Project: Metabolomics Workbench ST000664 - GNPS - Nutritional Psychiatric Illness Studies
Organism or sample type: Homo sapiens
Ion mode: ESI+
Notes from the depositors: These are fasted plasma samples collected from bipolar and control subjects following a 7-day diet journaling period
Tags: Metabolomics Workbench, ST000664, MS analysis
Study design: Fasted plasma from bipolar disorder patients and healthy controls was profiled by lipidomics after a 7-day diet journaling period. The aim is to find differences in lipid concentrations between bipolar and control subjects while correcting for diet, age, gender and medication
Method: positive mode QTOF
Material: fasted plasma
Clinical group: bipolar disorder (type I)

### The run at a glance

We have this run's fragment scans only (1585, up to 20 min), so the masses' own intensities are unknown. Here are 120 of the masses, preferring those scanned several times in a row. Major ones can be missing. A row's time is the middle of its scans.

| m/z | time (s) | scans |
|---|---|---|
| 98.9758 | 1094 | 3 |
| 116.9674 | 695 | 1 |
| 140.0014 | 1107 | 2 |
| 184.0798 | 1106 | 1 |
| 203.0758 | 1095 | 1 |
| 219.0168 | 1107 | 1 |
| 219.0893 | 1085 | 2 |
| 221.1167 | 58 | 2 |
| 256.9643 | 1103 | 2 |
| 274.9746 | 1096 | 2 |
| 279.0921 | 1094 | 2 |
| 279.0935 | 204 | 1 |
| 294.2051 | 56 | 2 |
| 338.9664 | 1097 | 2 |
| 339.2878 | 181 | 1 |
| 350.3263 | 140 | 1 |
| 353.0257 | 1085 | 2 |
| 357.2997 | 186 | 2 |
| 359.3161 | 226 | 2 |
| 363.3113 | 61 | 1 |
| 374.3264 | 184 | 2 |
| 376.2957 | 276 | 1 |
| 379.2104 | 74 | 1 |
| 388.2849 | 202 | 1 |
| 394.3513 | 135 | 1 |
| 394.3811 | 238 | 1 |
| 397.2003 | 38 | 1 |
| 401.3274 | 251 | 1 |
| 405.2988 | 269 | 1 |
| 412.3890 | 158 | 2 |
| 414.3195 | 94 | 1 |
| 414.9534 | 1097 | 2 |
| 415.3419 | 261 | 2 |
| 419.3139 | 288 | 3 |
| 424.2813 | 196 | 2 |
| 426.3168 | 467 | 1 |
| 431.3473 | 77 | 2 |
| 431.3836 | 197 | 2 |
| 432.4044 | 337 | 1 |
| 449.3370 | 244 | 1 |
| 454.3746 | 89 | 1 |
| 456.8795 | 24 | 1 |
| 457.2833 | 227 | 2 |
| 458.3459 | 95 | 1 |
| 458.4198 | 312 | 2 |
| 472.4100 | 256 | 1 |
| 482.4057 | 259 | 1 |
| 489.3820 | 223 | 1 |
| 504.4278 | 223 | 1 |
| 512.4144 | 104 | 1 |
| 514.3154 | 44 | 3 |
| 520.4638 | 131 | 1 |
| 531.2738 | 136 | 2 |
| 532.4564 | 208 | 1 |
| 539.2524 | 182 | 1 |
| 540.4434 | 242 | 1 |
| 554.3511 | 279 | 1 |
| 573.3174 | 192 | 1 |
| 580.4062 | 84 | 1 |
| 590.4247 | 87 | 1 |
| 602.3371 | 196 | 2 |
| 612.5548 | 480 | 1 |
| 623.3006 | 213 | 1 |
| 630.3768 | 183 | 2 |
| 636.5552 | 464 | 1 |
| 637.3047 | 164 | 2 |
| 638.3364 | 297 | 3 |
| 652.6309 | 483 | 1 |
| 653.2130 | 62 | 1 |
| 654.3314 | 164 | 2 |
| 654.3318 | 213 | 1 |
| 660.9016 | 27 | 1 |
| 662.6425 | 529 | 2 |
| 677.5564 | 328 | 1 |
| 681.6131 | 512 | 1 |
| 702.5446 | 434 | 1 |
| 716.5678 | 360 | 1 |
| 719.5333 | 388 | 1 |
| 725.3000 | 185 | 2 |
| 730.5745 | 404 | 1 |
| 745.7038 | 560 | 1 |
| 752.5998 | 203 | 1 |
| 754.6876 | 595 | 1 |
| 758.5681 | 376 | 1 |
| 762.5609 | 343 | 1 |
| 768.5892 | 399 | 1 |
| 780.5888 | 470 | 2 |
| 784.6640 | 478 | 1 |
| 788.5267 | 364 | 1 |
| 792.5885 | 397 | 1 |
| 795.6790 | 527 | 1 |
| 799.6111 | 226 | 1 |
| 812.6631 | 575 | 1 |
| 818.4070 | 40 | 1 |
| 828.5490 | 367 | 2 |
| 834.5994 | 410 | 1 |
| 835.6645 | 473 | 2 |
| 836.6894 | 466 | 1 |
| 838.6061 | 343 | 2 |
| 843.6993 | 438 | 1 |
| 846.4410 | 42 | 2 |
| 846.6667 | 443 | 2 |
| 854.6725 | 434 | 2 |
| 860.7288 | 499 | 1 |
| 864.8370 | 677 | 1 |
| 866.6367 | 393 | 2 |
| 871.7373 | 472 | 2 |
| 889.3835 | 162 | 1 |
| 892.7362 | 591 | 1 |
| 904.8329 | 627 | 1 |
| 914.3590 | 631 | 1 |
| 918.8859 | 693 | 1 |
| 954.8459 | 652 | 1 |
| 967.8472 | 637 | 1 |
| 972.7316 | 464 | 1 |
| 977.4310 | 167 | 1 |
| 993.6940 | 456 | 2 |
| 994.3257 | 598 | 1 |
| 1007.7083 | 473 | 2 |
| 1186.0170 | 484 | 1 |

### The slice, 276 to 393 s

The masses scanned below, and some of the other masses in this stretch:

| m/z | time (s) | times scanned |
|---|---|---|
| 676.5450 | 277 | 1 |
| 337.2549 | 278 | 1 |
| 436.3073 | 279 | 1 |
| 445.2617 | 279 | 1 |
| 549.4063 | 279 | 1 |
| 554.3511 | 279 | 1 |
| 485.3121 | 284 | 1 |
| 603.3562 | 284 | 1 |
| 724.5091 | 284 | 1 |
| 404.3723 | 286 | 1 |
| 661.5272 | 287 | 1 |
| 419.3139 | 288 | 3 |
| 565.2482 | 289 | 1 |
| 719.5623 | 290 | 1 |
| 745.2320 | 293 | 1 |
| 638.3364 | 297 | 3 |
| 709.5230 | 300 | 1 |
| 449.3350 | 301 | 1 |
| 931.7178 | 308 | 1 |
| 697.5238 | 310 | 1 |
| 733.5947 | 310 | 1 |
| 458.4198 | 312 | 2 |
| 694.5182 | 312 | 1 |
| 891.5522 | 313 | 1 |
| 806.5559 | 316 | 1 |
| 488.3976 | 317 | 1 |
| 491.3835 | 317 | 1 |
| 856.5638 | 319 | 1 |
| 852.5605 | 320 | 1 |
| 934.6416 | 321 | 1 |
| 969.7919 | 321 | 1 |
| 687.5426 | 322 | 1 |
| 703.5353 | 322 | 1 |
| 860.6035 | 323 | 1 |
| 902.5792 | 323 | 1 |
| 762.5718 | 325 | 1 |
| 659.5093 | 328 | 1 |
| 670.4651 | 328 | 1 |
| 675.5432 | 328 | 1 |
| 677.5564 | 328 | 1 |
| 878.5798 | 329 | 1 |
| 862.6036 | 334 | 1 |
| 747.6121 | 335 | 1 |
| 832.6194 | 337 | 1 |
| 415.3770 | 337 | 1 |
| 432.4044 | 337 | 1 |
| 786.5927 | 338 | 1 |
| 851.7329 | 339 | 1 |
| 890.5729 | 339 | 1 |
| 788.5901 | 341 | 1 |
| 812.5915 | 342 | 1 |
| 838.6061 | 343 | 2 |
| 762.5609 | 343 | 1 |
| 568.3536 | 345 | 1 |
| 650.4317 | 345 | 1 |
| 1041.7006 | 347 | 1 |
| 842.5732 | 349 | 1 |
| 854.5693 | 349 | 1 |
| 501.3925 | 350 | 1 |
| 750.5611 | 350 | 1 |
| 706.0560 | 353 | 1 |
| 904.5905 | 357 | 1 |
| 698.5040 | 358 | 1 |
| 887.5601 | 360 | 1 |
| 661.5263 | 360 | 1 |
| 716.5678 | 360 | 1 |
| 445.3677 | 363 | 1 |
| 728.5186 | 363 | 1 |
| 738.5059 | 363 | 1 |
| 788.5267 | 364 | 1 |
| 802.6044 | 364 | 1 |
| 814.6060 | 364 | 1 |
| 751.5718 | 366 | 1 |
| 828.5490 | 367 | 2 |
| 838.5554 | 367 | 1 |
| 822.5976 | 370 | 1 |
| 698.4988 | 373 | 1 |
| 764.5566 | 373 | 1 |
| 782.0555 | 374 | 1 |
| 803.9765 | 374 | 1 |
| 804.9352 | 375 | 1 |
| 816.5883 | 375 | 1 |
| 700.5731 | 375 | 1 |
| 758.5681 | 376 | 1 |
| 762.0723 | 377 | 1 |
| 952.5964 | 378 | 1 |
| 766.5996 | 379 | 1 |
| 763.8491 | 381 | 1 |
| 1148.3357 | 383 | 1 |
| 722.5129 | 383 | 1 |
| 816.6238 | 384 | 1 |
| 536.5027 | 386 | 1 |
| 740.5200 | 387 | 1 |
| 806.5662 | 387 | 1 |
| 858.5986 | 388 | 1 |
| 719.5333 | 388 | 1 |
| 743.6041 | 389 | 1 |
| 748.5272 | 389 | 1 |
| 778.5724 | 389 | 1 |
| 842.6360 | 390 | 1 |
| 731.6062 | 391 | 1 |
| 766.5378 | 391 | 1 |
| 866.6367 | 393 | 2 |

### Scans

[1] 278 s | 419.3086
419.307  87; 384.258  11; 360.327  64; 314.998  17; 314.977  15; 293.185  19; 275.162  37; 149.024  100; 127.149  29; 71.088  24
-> Fragments with one fitting formula: 127.149 C9H19+. No confident formula. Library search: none.

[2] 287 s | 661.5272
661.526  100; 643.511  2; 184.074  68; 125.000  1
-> sphingomyelin; SM 31:1;O2; C36H73N2O6P; [M+H]+.
Peaks:
- 661.526 = C36H74N2O6P+ precursor
- 184.074 = C5H15NO4P+

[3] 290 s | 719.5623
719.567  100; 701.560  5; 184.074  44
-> Likely formula C39H79N2O7P ([M+H]+, ion C39H80N2O7P+).
Peaks:
- 719.567 = C39H80N2O7P+ precursor
- 701.560 = C39H78N2O6P+ (loss of H2O)
- 184.074 = C5H15NO4P+

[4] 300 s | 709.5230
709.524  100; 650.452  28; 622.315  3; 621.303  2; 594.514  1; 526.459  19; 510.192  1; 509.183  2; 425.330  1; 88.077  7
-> Neutral losses: C3H9N to 650.452. Fragments with one fitting formula: 88.077 C4H10NO+. No confident formula. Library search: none.

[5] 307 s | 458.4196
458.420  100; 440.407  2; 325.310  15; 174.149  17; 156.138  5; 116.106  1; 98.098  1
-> Likely formula C27H55NO4 ([M+H]+, ion C27H56NO4+). Likely class: Fatty Acyls.
Peaks:
- 458.420 = C27H56NO4+ precursor
- 325.310 = C21H41O2+ (loss of C6H15NO2)
- 174.149 = C9H20NO2+
- 156.138 = C9H18NO+
- 98.098 = C6H12N+
Possible structures for C27H55NO4 [M+H]+ (probability):
- CCCCCCCCCCCCCCCCCC(=O)OC(C)CN(CC(C)O)CC(C)O (in silico), p=0.10
- other, p=0.90

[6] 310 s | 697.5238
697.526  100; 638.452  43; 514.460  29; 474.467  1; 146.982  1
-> [M+Na]+ of SM 32:1;O2, C37H75N2O6P.
Peaks:
- 697.526 = C37H75N2NaO6P+ precursor
- 638.452 = C34H66NNaO6P+ (loss of C3H9N)

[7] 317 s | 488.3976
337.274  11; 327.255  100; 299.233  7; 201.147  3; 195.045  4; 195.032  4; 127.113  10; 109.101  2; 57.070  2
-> Tentative composition C27H54NO6+.
Peaks:
- 327.255 = C19H35O4+ (loss of C8H19NO2)
- 127.113 = C8H15O+

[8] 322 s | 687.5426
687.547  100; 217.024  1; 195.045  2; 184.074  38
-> Probably SM 33:2;O2, C38H75N2O6P, as [M+H]+.
Peaks:
- 687.547 = C38H76N2O6P+ precursor
- 195.045 = C13H7O2+
- 184.074 = C5H15NO4P+

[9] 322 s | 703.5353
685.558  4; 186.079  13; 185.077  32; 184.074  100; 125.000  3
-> Tentatively the lipid SM 33:2;O3 (C38H75N2O7P, [M+H]+).
Peaks:
- 184.074 = C5H15NO4P+

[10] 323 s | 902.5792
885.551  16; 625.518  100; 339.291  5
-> Likely formula C47H81O13P ([M+NH4]+, ion C47H85NO13P+). Likely class: Glycerophospholipids.
Peaks:
- 885.551 = C47H82O13P+ (loss of NH3)
- 339.291 = C21H39O3+

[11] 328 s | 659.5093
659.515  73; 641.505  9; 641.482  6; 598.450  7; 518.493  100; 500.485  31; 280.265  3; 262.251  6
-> Tentatively the lipid PE-Cer 34:2;O2 (C36H71N2O6P, [M+H]+).
Peaks:
- 659.515 = C36H72N2O6P+ precursor
- 641.505 = C36H70N2O5P+ (loss of H2O)
- 518.493 = C34H64NO2+ (loss of C2H8NO4P)
- 500.485 = C34H62NO+

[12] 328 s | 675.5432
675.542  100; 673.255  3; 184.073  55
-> Probably SM 32:1;O2, C37H75N2O6P, as [M+H]+. This ion alone may not settle the call.
Peaks:
- 675.542 = C37H76N2O6P+ precursor
- 184.073 = C5H15NO4P+

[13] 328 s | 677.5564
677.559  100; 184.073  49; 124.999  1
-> Likely formula C37H77N2O6P ([M+H]+, ion C37H78N2O6P+). Likely class: Sphingolipids.
Peaks:
- 677.559 = C37H78N2O6P+ precursor
- 184.073 = C5H15NO4P+

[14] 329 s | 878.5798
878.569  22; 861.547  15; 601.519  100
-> Likely formula C45H81O13P ([M+NH4]+, ion C45H85NO13P+). Likely class: Glycerophospholipids.
Peaks:
- 878.569 = C45H85NO13P+ precursor
- 861.547 = C45H82O13P+ (loss of NH3)
- 601.519 = C39H69O4+

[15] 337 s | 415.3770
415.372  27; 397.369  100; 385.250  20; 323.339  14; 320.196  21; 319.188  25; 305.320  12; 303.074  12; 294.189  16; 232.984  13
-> Tentatively the lipid MG 22:0 (C25H50O4, [M+H]+).

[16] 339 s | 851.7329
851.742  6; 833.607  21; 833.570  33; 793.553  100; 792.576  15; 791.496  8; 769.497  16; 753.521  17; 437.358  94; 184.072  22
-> Appears at about the same time as scan 15, and together they fit one molecule, C25H50O4, as [M+H]+ there and [2M+Na]+ here. The ion is then C50H100NaO8+.

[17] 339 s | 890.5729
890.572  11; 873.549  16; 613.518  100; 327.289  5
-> Likely formula C46H81O13P ([M+NH4]+, ion C46H85NO13P+). Likely class: Glycerophospholipids.
Peaks:
- 890.572 = C46H85NO13P+ precursor
- 873.549 = C46H82O13P+ (loss of NH3)
- 613.518 = C40H69O4+
- 327.289 = C20H39O3+

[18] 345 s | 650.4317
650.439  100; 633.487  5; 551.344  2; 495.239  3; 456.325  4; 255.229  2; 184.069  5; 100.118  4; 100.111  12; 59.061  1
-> Fragments with one fitting formula: 100.111 C6H14N+, 59.061 C2H7N2+. No confident formula. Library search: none.

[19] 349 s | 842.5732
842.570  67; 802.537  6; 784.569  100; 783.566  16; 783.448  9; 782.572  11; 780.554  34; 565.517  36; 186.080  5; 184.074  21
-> Level 4: C42H85NO13P+.
Peaks:
- 842.570 = C42H85NO13P+ precursor
- 784.569 = C40H83NO11P+ (loss of C2H2O2)
- 565.517 = C36H69O4+
- 184.074 = C5H15NO4P+

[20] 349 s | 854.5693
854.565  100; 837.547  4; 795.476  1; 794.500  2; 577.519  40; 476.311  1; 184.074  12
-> Level 4: C43H85NO13P+.
Peaks:
- 837.547 = C43H82O13P+ (loss of NH3)
- 577.519 = C37H69O4+
- 184.074 = C5H15NO4P+

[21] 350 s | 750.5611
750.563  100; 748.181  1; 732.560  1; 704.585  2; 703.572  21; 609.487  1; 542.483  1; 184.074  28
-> Likely formula C40H80NO9P ([M+H]+, ion C40H81NO9P+). Likely class: Glycerophospholipids.
Peaks:
- 750.563 = C40H81NO9P+ precursor
- 184.074 = C5H15NO4P+

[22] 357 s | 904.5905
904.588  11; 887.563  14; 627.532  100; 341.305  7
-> Likely formula C47H83O13P ([M+NH4]+, ion C47H87NO13P+). Likely class: Glycerophospholipids.
Peaks:
- 904.588 = C47H87NO13P+ precursor
- 887.563 = C47H84O13P+ (loss of NH3)
- 341.305 = C21H41O3+

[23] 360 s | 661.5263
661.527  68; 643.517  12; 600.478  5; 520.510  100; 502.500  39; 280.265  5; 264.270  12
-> Probably PE-Cer 34:1;O2, C36H73N2O6P, as [M+H]+.
Peaks:
- 661.527 = C36H74N2O6P+ precursor
- 643.517 = C36H72N2O5P+ (loss of H2O)
- 600.478 = C34H67NO5P+ (loss of C2H7NO)
- 520.510 = C34H66NO2+ (loss of C2H8NO4P)
- 502.500 = C34H64NO+
- 280.265 = C18H34NO+
- 264.270 = C18H34N+

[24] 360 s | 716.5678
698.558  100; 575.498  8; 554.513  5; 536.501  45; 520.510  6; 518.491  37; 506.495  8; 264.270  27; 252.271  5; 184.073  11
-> Likely formula C40H77NO9 ([M+H]+, ion C40H78NO9+). Likely class: Sphingolipids.
Peaks:
- 698.558 = C40H76NO8+ (loss of H2O)
- 554.513 = C34H68NO4+ (loss of C6H10O5)
- 536.501 = C34H66NO3+ (loss of C6H12O6)
- 520.510 = C34H66NO2+ (loss of C6H12O7)
- 518.491 = C34H64NO2+ (loss of C6H14O7)
- 506.495 = C33H64NO2+
- 264.270 = C18H34N+

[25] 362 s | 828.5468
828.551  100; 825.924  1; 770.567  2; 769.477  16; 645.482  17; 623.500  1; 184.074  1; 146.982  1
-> Likely formula C46H80NO8P ([M+Na]+, ion C46H80NNaO8P+). Likely class: Glycerophospholipids.
Peaks:
- 828.551 = C46H80NNaO8P+ precursor
- 769.477 = C43H71NaO8P+ (loss of C3H9N)

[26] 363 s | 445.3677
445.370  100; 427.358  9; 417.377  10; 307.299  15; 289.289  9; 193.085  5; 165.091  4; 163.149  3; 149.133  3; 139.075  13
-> Ion formula C29H49O3+; adduct and structure open.
Peaks:
- 445.370 = C29H49O3+ precursor
- 427.358 = C29H47O2+ (loss of H2O)
- 307.299 = C21H39O+ (loss of C8H10O2)
- 289.289 = C21H37+ (loss of C8H12O3)
- 165.091 = C10H13O2+
- 163.149 = C12H19+
- 149.133 = C11H17+
- 139.075 = C8H11O2+
Possible structures for C29H48O3 [M+H]+ (probability):
- CC(=CCC1=C(C)C(=O)C2(C)OC2(C)C1=O)CCCC(C)CCCC(C)CCCC(C)C, p=0.06
- Cc1c(C)c2c(c(C=O)c1O)CCC(C)(CCCC(C)CCCC(C)CCCC(C)C)O2, p=0.04
- other, p=0.90

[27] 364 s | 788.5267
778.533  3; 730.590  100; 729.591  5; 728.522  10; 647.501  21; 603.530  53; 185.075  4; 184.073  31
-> Tentative composition C45H75NO8P+. This scan alone may not settle the call.

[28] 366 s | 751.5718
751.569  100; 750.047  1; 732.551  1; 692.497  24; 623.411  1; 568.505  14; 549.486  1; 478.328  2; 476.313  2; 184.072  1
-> [M+Na]+ of SM 36:2;O2, C41H81N2O6P.
Peaks:
- 751.569 = C41H81N2NaO6P+ precursor
- 692.497 = C38H72NNaO6P+ (loss of C3H9N)

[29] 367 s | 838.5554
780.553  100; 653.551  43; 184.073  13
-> Fragments are those of a phosphatidylserine. Mass fits PS 40:5, C46H80NO10P, as [M+H]+.
Peaks:
- 780.553 = C44H79NO8P+ (loss of C2H2O2)

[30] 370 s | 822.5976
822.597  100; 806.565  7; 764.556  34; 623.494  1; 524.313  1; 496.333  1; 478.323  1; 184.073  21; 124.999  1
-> Tentative composition C47H85NO8P+. This scan alone may not settle the call.
Peaks:
- 822.597 = C47H85NO8P+ precursor
- 764.556 = C44H79NO7P+ (loss of C3H6O)
- 184.073 = C5H15NO4P+

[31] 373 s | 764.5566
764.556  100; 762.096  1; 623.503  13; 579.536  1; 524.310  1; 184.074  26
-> Lipid: PC O-36:6 (C44H78NO7P, [M+H]+).
Peaks:
- 764.556 = C44H79NO7P+ precursor
- 184.074 = C5H15NO4P+

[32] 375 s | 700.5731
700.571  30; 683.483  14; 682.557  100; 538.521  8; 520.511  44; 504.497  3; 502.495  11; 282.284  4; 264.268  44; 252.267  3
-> hexosylceramide; HexCer 18:1;O2/16:0; C40H77NO8; [M+H]+.
Peaks:
- 700.571 = C40H78NO8+ precursor
- 538.521 = C34H68NO3+ (loss of C6H10O5)
- 520.511 = C34H66NO2+ (loss of C6H12O6)
- 264.268 = C18H34N+

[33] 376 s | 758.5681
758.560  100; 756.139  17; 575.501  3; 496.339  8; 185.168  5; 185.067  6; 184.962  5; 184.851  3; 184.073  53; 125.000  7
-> [M+H]+ of PC 34:2, C42H80NO8P (rule-based lipid annotation).
Peaks:
- 575.501 = C37H67O4+ (loss of C5H14NO4P)
- 496.339 = C24H51NO7P+
- 184.073 = C5H15NO4P+
- 125.000 = C2H6O4P+

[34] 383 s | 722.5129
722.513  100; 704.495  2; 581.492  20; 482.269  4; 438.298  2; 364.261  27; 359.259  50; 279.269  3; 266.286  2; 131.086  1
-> Likely formula C41H72NO7P ([M+H]+, ion C41H73NO7P+). Likely class: Glycerophospholipids.
Peaks:
- 722.513 = C41H73NO7P+ precursor
- 482.269 = C25H41NO6P+
- 364.261 = C18H39NO4P+
- 359.259 = C23H35O3+
- 279.269 = C19H35O+

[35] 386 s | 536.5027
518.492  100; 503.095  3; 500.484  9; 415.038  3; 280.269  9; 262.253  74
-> Likely formula C34H65NO3 ([M+H]+, ion C34H66NO3+). Likely class: Sphingolipids.
Peaks:
- 518.492 = C34H64NO2+ (loss of H2O)
- 500.484 = C34H62NO+ (loss of 2 H2O)
- 262.253 = C18H32N+

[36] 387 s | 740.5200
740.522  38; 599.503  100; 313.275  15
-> PE 36:4, C41H74NO8P, [M+H]+; phosphatidylethanolamine by its class-specific fragments.
Peaks:
- 740.522 = C41H75NO8P+ precursor
- 599.503 = C39H67O4+ (loss of C2H8NO4P)
- 313.275 = C19H37O3+

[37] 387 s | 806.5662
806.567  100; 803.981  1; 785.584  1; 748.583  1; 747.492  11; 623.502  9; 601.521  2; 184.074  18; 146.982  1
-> Tentative composition C44H82NNaO8P+. Likely class: Glycerophospholipids. This scan alone may not settle the call.
Peaks:
- 806.567 = C44H82NNaO8P+ precursor
- 747.492 = C41H73NaO8P+ (loss of C3H9N)
- 146.982 = C2H5NaO4P+

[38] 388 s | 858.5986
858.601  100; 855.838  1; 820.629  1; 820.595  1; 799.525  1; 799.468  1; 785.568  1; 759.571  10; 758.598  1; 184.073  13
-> Likely formula C50H84NO8P ([M+H]+, ion C50H85NO8P+). Likely class: Glycerophospholipids.
Peaks:
- 858.601 = C50H85NO8P+ precursor
- 799.525 = C47H76O8P+ (loss of C3H9N)
- 759.571 = C46H80O6P+ (loss of C4H5NO2)
- 184.073 = C5H15NO4P+

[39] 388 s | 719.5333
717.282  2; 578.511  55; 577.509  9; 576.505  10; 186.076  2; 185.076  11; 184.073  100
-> Candidate ion formulas, none certain: C38H76N2O8P+, score 0.14. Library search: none.

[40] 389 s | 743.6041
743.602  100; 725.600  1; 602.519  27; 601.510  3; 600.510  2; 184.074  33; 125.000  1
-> Fragments are those of a sphingomyelin. Mass fits SM 37:2;O2, C42H83N2O6P, as [M+H]+. Only the total of carbons and double bonds is known.
Peaks:
- 743.602 = C42H84N2O6P+ precursor
- 184.074 = C5H15NO4P+

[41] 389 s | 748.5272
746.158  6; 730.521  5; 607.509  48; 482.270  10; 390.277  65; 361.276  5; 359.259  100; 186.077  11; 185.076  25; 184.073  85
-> Ion formula C43H75NO7P+; adduct and structure open. Likely class: Glycerophospholipids.
Peaks:
- 730.521 = C43H73NO6P+ (loss of H2O)
- 482.270 = C25H41NO6P+
- 390.277 = C20H41NO4P+
- 361.276 = C23H37O3+
- 359.259 = C23H35O3+
- 184.073 = C5H15NO4P+

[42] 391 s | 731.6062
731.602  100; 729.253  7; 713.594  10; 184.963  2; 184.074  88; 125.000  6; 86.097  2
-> [M+H]+ of SM 36:1;O2, C41H83N2O6P (rule-based lipid annotation).
Peaks:
- 731.602 = C41H84N2O6P+ precursor
- 713.594 = C41H82N2O5P+ (loss of H2O)
- 184.074 = C5H15NO4P+
- 125.000 = C2H6O4P+

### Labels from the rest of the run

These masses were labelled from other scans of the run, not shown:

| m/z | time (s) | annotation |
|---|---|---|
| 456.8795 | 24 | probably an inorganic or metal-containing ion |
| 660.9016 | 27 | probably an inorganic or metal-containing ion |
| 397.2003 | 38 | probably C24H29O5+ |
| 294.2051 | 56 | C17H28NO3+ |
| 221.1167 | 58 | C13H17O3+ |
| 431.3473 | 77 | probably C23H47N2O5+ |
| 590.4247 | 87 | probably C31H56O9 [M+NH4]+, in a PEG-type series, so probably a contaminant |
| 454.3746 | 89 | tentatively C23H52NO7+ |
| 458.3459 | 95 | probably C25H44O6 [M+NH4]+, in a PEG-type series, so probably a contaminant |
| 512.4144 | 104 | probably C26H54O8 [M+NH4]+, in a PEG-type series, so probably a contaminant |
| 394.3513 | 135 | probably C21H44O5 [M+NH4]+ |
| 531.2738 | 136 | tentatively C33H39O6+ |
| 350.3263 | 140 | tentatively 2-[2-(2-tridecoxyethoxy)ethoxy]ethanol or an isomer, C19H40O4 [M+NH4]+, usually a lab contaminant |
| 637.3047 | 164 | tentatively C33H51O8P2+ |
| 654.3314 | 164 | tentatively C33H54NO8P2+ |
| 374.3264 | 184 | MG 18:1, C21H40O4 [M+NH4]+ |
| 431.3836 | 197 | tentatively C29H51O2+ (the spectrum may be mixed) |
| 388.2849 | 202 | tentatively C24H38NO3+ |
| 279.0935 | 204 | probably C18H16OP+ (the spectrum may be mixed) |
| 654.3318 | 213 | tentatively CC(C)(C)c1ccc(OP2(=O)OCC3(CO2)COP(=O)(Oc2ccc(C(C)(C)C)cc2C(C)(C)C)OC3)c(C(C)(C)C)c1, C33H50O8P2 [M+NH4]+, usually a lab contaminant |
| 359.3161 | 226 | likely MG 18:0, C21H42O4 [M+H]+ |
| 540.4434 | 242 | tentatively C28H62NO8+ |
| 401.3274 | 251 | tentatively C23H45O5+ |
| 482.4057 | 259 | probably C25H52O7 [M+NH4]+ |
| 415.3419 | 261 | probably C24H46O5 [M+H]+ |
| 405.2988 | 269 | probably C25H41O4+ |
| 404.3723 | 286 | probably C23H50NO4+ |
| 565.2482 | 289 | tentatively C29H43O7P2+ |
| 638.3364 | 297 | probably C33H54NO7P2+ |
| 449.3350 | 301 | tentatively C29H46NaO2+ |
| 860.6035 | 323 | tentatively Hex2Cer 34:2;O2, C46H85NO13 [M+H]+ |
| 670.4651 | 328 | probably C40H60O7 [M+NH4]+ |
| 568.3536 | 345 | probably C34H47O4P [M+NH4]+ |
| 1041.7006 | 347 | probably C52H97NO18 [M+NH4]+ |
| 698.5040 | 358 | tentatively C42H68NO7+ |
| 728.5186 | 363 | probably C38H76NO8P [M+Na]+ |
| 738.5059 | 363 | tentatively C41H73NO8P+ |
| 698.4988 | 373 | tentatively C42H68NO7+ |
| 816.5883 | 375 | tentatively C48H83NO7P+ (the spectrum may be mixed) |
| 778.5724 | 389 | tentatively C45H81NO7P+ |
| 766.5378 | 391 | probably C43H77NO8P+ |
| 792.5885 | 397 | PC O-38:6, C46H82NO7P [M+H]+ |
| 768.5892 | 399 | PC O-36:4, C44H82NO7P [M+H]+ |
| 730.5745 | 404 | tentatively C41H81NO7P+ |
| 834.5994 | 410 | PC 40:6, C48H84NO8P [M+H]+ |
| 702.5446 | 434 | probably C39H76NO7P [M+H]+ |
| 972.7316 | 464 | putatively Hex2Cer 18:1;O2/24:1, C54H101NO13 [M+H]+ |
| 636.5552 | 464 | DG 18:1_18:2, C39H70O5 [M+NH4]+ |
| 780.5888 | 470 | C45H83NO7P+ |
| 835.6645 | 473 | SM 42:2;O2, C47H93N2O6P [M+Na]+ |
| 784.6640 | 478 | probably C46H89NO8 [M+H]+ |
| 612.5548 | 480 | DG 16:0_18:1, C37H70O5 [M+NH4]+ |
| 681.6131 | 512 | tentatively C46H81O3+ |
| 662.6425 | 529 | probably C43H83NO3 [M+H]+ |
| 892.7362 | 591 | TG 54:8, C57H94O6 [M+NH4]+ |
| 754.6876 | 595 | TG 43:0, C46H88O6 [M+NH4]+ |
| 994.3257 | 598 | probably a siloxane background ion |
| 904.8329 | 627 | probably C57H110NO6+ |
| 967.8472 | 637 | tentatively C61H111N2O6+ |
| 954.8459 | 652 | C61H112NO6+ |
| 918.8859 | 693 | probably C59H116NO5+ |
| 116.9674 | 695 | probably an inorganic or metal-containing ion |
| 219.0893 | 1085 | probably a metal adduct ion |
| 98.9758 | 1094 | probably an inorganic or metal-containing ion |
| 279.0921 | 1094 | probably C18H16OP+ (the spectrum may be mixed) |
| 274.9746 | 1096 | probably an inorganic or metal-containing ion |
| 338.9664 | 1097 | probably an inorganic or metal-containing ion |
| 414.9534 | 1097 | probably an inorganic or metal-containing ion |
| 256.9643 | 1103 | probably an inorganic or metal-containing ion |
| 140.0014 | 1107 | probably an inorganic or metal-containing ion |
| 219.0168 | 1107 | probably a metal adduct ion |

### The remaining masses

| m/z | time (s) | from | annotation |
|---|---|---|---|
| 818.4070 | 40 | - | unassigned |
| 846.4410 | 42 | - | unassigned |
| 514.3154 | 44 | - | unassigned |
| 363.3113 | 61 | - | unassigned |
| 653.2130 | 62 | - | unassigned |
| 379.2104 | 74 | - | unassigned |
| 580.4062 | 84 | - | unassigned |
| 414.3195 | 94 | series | likely an ethoxylated polymer, one of a series with steps of C2H4O |
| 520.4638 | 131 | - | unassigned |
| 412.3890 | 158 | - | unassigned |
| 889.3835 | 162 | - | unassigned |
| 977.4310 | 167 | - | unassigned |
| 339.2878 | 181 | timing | probably [M+H-H2O]+ of the molecule that gives 374.3264 (MG 18:1) |
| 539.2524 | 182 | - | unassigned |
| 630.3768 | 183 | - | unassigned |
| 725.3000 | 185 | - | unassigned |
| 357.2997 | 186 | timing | probably [M+H]+ of the molecule that gives 374.3264 (MG 18:1) |
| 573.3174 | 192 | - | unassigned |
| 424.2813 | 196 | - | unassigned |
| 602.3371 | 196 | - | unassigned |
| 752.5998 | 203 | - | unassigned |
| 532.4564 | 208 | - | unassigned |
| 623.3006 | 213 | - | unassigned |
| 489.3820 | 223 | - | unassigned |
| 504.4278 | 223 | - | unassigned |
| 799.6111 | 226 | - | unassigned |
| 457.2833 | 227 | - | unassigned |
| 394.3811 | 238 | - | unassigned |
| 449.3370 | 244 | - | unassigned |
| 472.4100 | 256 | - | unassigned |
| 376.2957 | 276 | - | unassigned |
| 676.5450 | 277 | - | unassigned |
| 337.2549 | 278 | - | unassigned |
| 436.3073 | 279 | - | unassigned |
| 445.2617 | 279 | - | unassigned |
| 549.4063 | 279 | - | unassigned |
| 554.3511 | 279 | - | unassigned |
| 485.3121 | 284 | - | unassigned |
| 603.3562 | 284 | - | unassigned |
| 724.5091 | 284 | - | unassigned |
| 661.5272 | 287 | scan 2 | SM 31:1;O2, C36H73N2O6P [M+H]+ |
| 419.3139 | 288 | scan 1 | unassigned |
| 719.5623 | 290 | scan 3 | probably C39H79N2O7P [M+H]+ |
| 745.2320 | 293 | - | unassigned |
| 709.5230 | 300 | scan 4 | unassigned |
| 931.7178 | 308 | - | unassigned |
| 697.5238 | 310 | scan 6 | SM 32:1;O2, C37H75N2O6P [M+Na]+ |
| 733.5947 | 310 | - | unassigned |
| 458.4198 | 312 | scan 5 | probably C27H55NO4 [M+H]+ |
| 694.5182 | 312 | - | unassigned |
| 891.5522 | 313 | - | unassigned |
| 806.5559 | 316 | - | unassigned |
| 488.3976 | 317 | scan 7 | tentatively C27H54NO6+ |
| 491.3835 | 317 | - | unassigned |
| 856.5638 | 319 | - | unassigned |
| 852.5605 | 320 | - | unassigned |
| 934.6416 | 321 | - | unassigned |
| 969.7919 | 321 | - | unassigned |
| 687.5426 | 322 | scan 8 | likely SM 33:2;O2, C38H75N2O6P [M+H]+ |
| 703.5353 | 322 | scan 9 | tentatively SM 33:2;O3, C38H75N2O7P [M+H]+ |
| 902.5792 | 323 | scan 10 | probably C47H81O13P [M+NH4]+ |
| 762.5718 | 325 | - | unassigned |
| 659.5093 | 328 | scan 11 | tentatively PE-Cer 34:2;O2, C36H71N2O6P [M+H]+ |
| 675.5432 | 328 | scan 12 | likely SM 32:1;O2, C37H75N2O6P [M+H]+ |
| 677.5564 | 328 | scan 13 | probably C37H77N2O6P [M+H]+ |
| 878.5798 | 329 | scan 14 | probably C45H81O13P [M+NH4]+ |
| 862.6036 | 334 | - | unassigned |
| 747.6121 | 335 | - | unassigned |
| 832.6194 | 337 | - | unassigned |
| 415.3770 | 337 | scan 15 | tentatively MG 22:0, C25H50O4 [M+H]+ |
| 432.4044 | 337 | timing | probably [M+NH4]+ of the molecule that gives 415.3770 (tentatively MG 22:0) |
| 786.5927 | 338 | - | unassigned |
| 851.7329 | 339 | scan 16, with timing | probably [2M+Na]+ of the molecule that gives 415.3770 (tentatively MG 22:0) |
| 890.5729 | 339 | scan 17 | probably C46H81O13P [M+NH4]+ |
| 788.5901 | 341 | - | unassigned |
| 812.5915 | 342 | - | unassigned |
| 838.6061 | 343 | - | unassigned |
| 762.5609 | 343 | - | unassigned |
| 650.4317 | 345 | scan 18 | unassigned |
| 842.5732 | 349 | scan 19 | C42H85NO13P+ |
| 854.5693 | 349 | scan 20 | C43H85NO13P+ |
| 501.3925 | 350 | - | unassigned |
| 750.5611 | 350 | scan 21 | probably C40H80NO9P [M+H]+ |
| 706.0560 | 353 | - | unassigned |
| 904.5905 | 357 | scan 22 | probably C47H83O13P [M+NH4]+ |
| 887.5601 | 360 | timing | probably [M+H]+ of the molecule that gives 904.5905 (C47H83O13P) |
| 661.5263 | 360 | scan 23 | likely PE-Cer 34:1;O2, C36H73N2O6P [M+H]+ |
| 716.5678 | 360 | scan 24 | probably C40H77NO9 [M+H]+ |
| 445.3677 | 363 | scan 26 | C29H49O3+ |
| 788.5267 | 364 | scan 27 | tentatively C45H75NO8P+ |
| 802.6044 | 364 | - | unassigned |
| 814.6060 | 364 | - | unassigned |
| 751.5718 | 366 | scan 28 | SM 36:2;O2, C41H81N2O6P [M+Na]+ |
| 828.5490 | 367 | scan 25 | probably C46H80NO8P [M+Na]+ |
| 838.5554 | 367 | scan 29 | PS 40:5, C46H80NO10P [M+H]+ |
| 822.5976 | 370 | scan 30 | tentatively C47H85NO8P+ |
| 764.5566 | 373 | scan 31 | PC O-36:6, C44H78NO7P [M+H]+ |
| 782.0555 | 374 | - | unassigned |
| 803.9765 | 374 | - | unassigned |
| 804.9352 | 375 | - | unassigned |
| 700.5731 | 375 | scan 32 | HexCer 18:1;O2/16:0, C40H77NO8 [M+H]+ |
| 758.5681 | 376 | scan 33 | PC 34:2, C42H80NO8P [M+H]+ |
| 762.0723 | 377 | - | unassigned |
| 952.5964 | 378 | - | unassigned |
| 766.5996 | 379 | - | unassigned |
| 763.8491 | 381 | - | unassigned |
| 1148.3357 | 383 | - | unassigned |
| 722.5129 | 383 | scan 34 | probably C41H72NO7P [M+H]+ |
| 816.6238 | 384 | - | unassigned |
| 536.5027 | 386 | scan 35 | probably C34H65NO3 [M+H]+ |
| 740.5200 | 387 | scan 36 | PE 36:4, C41H74NO8P [M+H]+ |
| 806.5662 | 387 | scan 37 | tentatively C44H82NNaO8P+ |
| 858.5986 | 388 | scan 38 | probably C50H84NO8P [M+H]+ |
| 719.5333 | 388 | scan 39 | unassigned |
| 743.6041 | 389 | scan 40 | SM 37:2;O2, C42H83N2O6P [M+H]+ |
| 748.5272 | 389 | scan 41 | C43H75NO7P+ |
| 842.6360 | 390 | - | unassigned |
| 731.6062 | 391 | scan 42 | SM 36:1;O2, C41H83N2O6P [M+H]+ |
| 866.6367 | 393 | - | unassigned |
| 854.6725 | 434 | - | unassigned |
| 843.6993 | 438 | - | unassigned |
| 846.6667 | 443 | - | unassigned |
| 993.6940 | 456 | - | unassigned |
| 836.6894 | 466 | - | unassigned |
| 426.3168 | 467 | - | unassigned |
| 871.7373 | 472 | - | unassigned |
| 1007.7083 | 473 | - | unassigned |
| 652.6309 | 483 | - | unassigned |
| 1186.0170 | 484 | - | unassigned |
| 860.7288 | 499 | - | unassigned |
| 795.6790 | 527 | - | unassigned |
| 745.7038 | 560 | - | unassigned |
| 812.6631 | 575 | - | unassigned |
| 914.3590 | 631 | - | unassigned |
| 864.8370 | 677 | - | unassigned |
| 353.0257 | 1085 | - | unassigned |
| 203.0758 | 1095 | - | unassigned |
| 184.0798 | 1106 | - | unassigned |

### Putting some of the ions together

- At 184 s, 3 masses probably come from one molecule, MG 18:1 (C21H40O4): 374.3264 [M+NH4]+, 357.2997 [M+H]+ and 339.2878 [M+H-H2O]+.
- At 337 s, 3 masses probably come from one molecule, tentatively MG 22:0 (C25H50O4): 415.3770 [M+H]+, 432.4044 [M+NH4]+ and 851.7329 [2M+Na]+.
- At 357 s, 2 masses probably come from one molecule, C47H83O13P: 904.5905 [M+NH4]+ and 887.5601 [M+H]+.